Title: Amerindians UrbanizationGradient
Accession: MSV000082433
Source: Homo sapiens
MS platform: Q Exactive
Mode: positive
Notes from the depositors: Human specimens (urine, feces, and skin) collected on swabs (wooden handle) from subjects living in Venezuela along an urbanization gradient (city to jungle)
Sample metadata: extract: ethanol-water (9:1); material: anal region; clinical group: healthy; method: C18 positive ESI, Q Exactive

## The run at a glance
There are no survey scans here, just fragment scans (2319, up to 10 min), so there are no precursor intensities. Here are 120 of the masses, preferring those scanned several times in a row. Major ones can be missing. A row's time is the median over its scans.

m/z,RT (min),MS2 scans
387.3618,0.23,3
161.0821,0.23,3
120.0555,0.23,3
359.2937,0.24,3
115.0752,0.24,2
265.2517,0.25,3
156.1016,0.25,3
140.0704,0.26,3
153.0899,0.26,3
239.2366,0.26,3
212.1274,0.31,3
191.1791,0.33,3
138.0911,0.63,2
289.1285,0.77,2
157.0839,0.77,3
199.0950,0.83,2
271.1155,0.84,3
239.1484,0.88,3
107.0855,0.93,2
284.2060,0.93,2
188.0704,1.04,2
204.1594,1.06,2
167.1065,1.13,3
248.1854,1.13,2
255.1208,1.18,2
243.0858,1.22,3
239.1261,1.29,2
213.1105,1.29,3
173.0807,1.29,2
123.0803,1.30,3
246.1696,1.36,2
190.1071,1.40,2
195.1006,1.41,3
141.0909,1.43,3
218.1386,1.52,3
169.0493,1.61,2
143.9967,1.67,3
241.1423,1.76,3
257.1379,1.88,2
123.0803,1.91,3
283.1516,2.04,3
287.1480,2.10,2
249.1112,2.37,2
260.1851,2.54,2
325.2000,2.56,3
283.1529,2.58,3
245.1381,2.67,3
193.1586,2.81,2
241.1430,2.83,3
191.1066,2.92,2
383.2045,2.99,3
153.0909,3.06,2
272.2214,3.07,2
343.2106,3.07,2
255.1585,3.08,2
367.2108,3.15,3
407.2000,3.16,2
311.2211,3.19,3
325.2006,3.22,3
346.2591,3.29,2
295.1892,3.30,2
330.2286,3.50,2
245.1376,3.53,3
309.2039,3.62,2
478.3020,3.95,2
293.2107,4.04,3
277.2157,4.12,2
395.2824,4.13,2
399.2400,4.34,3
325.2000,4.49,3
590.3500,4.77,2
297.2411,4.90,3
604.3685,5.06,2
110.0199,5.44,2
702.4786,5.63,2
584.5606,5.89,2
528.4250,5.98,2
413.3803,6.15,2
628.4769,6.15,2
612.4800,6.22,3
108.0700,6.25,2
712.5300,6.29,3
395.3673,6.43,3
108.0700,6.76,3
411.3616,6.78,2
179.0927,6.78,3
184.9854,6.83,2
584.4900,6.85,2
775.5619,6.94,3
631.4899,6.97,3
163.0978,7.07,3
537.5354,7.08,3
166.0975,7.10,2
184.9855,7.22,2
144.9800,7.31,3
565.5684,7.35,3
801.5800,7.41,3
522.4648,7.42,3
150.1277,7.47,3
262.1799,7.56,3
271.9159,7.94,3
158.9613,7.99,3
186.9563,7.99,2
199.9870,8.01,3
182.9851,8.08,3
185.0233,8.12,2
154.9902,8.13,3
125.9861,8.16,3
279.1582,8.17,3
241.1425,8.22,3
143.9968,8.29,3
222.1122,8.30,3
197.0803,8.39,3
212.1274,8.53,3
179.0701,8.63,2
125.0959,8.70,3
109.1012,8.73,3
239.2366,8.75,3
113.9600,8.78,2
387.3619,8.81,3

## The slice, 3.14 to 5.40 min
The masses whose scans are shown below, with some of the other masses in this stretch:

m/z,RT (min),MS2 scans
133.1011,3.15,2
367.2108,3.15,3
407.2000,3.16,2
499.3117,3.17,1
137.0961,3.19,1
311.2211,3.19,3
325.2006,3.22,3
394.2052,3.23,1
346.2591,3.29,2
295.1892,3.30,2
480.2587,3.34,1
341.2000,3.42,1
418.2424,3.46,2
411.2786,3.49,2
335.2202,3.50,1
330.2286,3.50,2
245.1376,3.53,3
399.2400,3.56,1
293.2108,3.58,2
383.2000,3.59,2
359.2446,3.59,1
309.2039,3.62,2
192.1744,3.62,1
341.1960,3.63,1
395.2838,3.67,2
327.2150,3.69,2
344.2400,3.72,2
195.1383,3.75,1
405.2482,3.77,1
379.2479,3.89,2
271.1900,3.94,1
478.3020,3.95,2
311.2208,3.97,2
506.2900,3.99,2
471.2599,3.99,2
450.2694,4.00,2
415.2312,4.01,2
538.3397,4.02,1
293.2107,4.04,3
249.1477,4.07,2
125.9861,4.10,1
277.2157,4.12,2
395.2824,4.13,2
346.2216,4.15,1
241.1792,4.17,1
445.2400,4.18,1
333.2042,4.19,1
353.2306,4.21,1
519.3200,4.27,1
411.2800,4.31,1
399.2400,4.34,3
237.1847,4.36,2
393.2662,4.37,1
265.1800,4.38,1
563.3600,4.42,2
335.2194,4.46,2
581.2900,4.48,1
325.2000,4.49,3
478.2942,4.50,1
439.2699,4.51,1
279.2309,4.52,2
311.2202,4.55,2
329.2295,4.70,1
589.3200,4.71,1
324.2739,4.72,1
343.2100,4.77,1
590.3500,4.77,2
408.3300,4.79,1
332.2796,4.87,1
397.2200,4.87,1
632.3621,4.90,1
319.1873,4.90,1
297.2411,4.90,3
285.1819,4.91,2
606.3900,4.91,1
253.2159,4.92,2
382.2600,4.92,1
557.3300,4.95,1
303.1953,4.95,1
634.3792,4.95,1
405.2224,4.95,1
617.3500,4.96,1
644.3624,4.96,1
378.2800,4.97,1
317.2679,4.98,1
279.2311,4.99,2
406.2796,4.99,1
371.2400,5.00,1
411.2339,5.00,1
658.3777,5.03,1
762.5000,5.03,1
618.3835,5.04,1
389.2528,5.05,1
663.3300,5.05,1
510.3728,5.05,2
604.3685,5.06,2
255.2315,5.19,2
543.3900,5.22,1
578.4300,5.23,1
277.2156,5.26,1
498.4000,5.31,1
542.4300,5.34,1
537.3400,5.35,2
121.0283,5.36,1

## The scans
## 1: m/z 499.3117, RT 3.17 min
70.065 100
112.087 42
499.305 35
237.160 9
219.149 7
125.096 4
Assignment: Formula candidates: C24H43N4O7+ 0.61. The first would be C24H42N4O7 as [M+H]+. Assuming C24H43N4O7+: fragment formulas: 237.160 C13H21N2O2+, 219.149 C13H19N2O+, 112.087 C5H10N3+, 70.065 C4H8N+. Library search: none.

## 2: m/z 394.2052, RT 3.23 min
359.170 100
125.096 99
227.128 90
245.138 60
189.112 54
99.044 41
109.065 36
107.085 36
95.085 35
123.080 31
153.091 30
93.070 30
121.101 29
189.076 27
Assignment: Losses from the precursor: H2O + NH3 to 359.170. Fragments: 359.170 C17H27O8+, 245.138 C12H21O5+, 227.128 C12H19O4+, 189.112 C9H17O4+. Ion formula probably C17H32NO9+.

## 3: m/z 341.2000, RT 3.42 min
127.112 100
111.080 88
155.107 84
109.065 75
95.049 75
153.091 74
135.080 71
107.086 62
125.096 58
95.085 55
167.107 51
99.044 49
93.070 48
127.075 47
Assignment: Small ions: 107.086 C8H11+, 95.085 C7H11+, 93.070 C7H9+. Formula candidates: C16H29N4O2S+ 0.17. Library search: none.

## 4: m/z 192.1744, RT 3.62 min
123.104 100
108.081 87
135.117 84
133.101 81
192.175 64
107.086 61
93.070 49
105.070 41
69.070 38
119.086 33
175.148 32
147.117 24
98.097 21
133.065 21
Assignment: Assigned product ions: 135.117 C10H15+, 108.081 C7H10N+, 107.086 C8H11+, 93.070 C7H9+. Composition C13H22N+; not identified further.

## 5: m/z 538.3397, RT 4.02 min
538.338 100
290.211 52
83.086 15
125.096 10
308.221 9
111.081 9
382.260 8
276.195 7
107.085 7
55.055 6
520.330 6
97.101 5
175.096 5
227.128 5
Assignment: Losses from the precursor: H2O to 520.330. Small ions: 107.085 C8H11+, 97.101 C7H13+, 83.086 C6H11+, 55.055 C4H7+. No formula scored well. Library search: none.

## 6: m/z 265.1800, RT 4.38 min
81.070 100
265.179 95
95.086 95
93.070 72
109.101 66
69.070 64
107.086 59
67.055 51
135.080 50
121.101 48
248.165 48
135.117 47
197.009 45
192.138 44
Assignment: Assigned product ions: 109.101 C8H13+, 107.086 C8H11+, 95.086 C7H11+, 93.070 C7H9+, 81.070 C6H9+, 69.070 C5H9+. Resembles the [M+H]+ spectrum of FA 18:3;O (m/z 295.2268); the precursor differs by -C2H6. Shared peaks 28, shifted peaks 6. So [M+H]+ of C16H24O3. Treat the relationship as a lead only.

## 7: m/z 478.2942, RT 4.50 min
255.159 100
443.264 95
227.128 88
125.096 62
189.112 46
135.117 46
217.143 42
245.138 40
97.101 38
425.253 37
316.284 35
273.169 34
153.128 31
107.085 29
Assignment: Small ions: 135.117 C10H15+, 107.085 C8H11+, 97.101 C7H13+. No formula scored well. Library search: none.

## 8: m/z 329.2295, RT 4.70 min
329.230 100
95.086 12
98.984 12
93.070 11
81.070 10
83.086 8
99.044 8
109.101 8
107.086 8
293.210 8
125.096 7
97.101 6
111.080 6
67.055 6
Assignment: Ion C16H34NaO5+, likely [M+Na]+ of C16H34O5; structure open. Another ion of the same compound would help confirm this.

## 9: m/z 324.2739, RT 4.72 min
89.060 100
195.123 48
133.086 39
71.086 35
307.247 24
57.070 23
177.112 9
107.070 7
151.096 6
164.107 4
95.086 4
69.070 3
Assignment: Elutes with scan 8, and together they fit one molecule, C16H34O5, as [M+Na]+ there and [M+NH4]+ here. Losses from the precursor: NH3 to 307.247. Fragments: 307.247 C16H35O5+, 195.123 C8H19O5+, 89.060 C4H9O2+, 71.086 C5H11+. [M+NH4]+ of C16H34O5; best candidate, uncertain: CCCCCCCCOCCOCCOCCOCCO. Class: Organooxygen compounds.
Ranked candidates for C16H34O5 [M+NH4]+: CCCCCCCCOCCOCCOCCOCCO: 0.65 | other: 0.35

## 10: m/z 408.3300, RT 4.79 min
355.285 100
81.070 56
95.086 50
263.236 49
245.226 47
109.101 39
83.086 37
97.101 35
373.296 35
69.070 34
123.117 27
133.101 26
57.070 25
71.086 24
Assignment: Ion C21H46NO6+, likely [M+NH4]+ of C21H42O6; structure open. A better scan would help confirm this.

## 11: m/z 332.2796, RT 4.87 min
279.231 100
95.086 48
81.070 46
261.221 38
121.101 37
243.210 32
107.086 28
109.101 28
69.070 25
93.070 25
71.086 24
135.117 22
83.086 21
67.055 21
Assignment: Ion C18H38NO4+, likely [M+NH4]+ of C18H34O4; structure open.

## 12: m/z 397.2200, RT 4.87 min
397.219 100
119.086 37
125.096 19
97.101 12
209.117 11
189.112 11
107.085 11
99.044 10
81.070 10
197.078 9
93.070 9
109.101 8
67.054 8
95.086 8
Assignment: Composition C21H33O7+; not identified further. A better scan would help confirm this.

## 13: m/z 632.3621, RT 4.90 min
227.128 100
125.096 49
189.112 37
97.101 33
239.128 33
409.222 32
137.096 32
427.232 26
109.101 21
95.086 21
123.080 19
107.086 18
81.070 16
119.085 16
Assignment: Small ions: 109.101 C8H13+, 107.086 C8H11+, 97.101 C7H13+, 95.086 C7H11+, 81.070 C6H9+. Formula candidates: C31H54NO12+ 0.16. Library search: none.

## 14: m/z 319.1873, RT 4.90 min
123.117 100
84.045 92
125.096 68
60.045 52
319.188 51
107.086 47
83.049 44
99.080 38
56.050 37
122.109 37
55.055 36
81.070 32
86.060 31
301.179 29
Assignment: Ion C17H28NaO4+, likely [M+Na]+ of C17H28O4; structure open. A better scan would help confirm this.

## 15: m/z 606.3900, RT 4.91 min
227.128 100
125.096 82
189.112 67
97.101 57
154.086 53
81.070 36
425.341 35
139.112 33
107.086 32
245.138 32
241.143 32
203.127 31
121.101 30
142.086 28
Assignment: Small ions: 107.086 C8H11+, 97.101 C7H13+, 81.070 C6H9+. Formula candidates: C34H57NO6P+ 0.30. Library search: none.

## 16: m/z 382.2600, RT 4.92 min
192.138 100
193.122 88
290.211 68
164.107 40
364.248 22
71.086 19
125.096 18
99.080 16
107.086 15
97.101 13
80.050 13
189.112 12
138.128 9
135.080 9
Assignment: Peaks explained: 364.248 C21H34NO4+, 290.211 C18H28NO2+, 193.122 C12H17O2+, 192.138 C12H18NO+, 164.107 C10H14NO+, 71.086 C5H11+. Ion C21H36NO5+, likely [M+H]+ of C21H35NO5; structure open.

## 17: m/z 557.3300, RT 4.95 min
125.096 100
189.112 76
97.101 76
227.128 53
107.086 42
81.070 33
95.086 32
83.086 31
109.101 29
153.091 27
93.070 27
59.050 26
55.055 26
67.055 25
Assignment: Formula candidates: C29H49O10+ 0.64. Assuming C29H49O10+: assigned product ions: 227.128 C12H19O4+, 189.112 C9H17O4+, 97.101 C7H13+. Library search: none.

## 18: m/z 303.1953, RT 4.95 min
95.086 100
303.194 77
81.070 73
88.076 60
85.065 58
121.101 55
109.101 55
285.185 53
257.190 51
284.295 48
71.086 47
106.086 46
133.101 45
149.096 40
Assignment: Losses from the precursor: H2O to 285.185, CH2O2 to 257.190. Small ions: 109.101 C8H13+, 95.086 C7H11+, 88.076 C4H10NO+, 81.070 C6H9+, 71.086 C5H11+. No formula scored well. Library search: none.

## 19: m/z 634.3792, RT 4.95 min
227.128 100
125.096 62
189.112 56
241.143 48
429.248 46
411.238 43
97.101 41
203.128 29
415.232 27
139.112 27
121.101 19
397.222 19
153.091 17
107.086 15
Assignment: Peaks explained: 429.248 C22H37O8+, 241.143 C13H21O4+, 227.128 C12H19O4+, 189.112 C9H17O4+. Ion formula probably C31H56NO12+.

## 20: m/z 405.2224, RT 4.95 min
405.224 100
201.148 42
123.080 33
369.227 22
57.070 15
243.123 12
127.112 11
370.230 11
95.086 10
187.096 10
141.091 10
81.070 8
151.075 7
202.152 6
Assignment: Ion formula probably C21H34NaO6+. Another ion of the same compound would help confirm this.

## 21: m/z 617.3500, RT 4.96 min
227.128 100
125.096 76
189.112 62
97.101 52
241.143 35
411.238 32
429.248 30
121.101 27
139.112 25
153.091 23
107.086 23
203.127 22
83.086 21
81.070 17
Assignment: Fragment formulas: 429.248 C22H37O8+, 411.238 C22H35O7+, 241.143 C13H21O4+, 227.128 C12H19O4+, 189.112 C9H17O4+, 97.101 C7H13+. Ion formula probably C31H53O12+.

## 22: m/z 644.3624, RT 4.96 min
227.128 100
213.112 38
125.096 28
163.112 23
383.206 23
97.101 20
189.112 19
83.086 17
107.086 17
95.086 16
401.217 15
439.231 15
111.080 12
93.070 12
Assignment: Small ions: 107.086 C8H11+, 97.101 C7H13+, 95.086 C7H11+, 93.070 C7H9+, 83.086 C6H11+. Formula candidates: C32H54NO12+ 0.21. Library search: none.

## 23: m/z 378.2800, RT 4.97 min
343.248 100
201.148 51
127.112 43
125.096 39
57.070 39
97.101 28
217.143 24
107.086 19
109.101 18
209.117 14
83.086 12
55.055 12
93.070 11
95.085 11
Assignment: Small ions: 109.101 C8H13+, 107.086 C8H11+, 97.101 C7H13+, 83.086 C6H11+, 57.070 C4H9+. No formula scored well. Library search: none.

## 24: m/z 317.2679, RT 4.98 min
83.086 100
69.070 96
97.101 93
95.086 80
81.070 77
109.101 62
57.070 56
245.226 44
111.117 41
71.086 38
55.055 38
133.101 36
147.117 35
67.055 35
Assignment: Fragment formulas: 109.101 C8H13+, 97.101 C7H13+, 95.086 C7H11+, 83.086 C6H11+, 81.070 C6H9+, 69.070 C5H9+. Likely 9,10-Dihydroxystearic acid, CCCCCCCCC(O)C(O)CCCCCCCC(=O)O or a close isomer (C18H36O4, [M+H]+).

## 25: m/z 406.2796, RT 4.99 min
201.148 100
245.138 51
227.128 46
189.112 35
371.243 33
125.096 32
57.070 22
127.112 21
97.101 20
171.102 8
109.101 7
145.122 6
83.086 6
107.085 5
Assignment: Losses from the precursor: H2O + NH3 to 371.243. Assigned product ions: 245.138 C12H21O5+, 201.148 C11H21O3+, 189.112 C9H17O4+. Ion formula probably C20H40NO7+.

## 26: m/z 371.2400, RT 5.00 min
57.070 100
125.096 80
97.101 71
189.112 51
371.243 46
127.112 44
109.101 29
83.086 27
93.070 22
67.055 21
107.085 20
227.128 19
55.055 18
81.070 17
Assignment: Peaks explained: 97.101 C7H13+, 57.070 C4H9+. Ion formula probably C20H35O6+.

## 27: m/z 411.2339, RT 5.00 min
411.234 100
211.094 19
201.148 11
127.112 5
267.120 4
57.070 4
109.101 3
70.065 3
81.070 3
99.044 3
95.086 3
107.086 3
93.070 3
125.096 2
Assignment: Small ions: 109.101 C8H13+, 95.086 C7H11+, 81.070 C6H9+, 70.065 C4H8N+, 57.070 C4H9+. Commonly read as 70.065 (proline immonium), though other structures fit. No formula scored well. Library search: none.

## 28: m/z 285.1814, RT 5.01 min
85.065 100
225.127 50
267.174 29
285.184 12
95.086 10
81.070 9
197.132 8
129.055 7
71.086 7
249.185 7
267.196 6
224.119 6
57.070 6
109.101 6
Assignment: Small ions: 109.101 C8H13+, 95.086 C7H11+, 81.070 C6H9+, 71.086 C5H11+, 57.070 C4H9+. No formula scored well. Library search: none.

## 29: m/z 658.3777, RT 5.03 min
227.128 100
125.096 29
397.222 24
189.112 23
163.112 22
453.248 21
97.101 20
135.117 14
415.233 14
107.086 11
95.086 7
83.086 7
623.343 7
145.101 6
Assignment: Ion formula probably C33H56NO12+. Another ion of the same compound would help confirm this.

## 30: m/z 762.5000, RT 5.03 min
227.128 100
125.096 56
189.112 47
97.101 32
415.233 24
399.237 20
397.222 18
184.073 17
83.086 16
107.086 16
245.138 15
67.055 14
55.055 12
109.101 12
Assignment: Assigned ions: 415.233 C21H35O8+, 399.237 C21H35O7+, 397.222 C21H33O7+, 227.128 C12H19O4+, 189.112 C9H17O4+, 97.101 C7H13+. Ion C39H72NO13+, likely [M+NH4]+ of C39H68O13; structure open.

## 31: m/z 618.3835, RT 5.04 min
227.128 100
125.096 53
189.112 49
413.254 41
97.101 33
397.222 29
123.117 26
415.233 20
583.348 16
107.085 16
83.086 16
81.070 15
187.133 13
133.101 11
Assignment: Losses from the precursor: H2O + NH3 to 583.348. Assigned product ions: 413.254 C22H37O7+, 227.128 C12H19O4+, 189.112 C9H17O4+. Ion formula probably C31H56NO11+.

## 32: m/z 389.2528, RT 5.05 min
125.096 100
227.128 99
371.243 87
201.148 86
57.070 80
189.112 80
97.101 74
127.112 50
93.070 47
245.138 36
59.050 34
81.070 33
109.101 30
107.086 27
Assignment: Losses from the precursor: H2O to 371.243. Fragment formulas: 371.243 C20H35O6+, 227.128 C12H19O4+. Ion formula probably C20H37O7+.

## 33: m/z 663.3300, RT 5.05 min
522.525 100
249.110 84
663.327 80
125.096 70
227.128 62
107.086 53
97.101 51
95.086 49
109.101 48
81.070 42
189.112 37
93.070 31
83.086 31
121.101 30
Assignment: Small ions: 109.101 C8H13+, 107.086 C8H11+, 97.101 C7H13+, 95.086 C7H11+, 81.070 C6H9+. No formula scored well. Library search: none.

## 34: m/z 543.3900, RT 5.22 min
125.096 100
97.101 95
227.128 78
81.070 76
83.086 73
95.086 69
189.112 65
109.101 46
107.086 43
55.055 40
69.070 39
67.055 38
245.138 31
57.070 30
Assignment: Fragment formulas: 227.128 C12H19O4+, 97.101 C7H13+, 81.070 C6H9+. Ion formula probably C30H55O8+.

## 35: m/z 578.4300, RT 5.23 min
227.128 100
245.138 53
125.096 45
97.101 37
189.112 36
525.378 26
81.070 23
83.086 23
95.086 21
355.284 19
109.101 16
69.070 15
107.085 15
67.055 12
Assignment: Fragment formulas: 245.138 C12H21O5+, 227.128 C12H19O4+, 97.101 C7H13+. Ion C30H60NO9+, likely [M+NH4]+ of C30H56O9; structure open. Class: Fatty Acyls.

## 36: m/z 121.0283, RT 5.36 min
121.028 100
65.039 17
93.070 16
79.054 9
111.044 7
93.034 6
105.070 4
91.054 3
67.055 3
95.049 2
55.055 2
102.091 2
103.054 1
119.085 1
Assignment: Losses from the precursor: CO to 93.034. Fragments: 93.034 C6H5O+, 65.039 C5H5+. [M+H-H2O]+ of C7H6O3; a weak lead is Salicylic acid, O=C(O)c1ccccc1O or something close to it.

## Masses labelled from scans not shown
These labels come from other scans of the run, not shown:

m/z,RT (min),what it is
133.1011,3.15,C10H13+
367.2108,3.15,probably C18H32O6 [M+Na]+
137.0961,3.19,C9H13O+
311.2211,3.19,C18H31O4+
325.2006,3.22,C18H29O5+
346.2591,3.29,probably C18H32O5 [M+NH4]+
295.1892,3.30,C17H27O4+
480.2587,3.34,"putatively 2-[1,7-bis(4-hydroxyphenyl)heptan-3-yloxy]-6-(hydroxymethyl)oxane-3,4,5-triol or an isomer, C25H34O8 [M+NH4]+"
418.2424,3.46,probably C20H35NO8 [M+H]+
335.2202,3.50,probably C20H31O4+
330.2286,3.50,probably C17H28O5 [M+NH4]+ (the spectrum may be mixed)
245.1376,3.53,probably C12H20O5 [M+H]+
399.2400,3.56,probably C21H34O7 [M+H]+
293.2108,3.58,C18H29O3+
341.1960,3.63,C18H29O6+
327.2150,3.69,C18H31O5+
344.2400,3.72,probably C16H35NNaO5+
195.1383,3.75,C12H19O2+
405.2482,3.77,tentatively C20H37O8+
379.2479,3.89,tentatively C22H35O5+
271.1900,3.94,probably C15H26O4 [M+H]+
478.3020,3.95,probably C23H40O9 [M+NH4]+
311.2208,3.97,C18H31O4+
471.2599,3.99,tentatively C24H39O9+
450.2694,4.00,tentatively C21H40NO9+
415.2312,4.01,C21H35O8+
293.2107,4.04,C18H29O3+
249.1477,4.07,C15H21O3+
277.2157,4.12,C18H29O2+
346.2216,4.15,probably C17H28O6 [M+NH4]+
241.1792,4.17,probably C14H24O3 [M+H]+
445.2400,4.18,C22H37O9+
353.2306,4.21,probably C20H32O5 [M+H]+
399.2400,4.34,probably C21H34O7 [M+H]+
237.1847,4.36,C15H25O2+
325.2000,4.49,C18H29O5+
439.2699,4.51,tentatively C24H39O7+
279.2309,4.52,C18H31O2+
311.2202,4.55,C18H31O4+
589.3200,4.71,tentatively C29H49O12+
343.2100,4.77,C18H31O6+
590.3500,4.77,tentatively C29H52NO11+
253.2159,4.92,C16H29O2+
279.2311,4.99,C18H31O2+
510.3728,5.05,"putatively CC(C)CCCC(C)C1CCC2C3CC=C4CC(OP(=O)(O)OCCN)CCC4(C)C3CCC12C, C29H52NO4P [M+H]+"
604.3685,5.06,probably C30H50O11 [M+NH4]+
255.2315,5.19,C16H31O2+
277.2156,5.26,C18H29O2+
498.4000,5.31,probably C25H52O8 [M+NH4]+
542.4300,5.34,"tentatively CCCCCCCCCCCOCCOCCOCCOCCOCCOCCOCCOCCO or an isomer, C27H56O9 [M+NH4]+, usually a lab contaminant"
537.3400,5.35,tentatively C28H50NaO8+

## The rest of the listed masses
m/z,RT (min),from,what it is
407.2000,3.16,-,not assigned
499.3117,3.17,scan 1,not assigned
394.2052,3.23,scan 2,tentatively C17H32NO9+
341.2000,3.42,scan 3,not assigned
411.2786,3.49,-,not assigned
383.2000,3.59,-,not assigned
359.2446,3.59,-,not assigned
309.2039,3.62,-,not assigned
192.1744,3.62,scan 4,C13H22N+
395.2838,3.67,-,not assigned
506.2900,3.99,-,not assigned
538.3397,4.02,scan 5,not assigned
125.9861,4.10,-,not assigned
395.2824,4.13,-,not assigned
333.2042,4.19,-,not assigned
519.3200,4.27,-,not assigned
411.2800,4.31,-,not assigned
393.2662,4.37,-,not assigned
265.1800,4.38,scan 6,probably C16H24O3 [M+H]+
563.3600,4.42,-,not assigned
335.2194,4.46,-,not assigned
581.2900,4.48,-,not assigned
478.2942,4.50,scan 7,not assigned
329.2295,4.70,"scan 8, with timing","probably [M+Na]+ of the molecule that gives 324.2739 (tentatively CCCCCCCCOCCOCCOCCOCCO), usually a lab contaminant"
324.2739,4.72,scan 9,"tentatively CCCCCCCCOCCOCCOCCOCCO, C16H34O5 [M+NH4]+, usually a lab contaminant"
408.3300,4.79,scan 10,probably C21H42O6 [M+NH4]+
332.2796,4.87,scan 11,probably C18H34O4 [M+NH4]+
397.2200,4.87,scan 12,probably C21H33O7+
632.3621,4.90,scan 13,not assigned
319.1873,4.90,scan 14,probably C17H28O4 [M+Na]+
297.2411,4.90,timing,probably [M+H-H2O]+ of the molecule that gives 332.2796 (C18H34O4)
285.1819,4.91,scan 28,not assigned
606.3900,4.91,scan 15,not assigned
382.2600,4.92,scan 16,probably C21H35NO5 [M+H]+
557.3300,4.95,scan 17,not assigned
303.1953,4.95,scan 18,not assigned
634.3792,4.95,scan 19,tentatively C31H56NO12+
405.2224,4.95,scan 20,tentatively C21H34NaO6+
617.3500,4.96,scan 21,tentatively C31H53O12+
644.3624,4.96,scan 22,not assigned
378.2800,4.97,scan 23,not assigned
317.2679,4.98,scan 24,"likely 9,10-Dihydroxystearic acid or an isomer, C18H36O4 [M+H]+"
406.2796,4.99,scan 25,tentatively C20H40NO7+
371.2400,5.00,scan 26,tentatively C20H35O6+
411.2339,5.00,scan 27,not assigned
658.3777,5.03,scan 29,tentatively C33H56NO12+
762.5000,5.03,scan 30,probably C39H68O13 [M+NH4]+
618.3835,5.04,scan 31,tentatively C31H56NO11+
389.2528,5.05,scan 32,tentatively C20H37O7+
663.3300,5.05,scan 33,not assigned
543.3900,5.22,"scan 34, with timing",probably [M+H-H2O]+ of the molecule that gives 578.4300 (C30H56O9)
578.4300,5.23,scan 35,probably C30H56O9 [M+NH4]+
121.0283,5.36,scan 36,"tentatively Salicylic acid or an isomer, C7H6O3 [M+H-H2O]+"

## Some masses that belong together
- At 4.72 min, 2 masses probably come from one molecule, tentatively CCCCCCCCOCCOCCOCCOCCO (C16H34O5), usually a lab contaminant: 324.2739 [M+NH4]+ and 329.2295 [M+Na]+.
- At 4.87 min, 2 masses probably come from one molecule, C18H34O4: 332.2796 [M+NH4]+ and 297.2411 [M+H-H2O]+.
- At 5.23 min, 2 masses probably come from one molecule, C30H56O9: 578.4300 [M+NH4]+ and 543.3900 [M+H-H2O]+.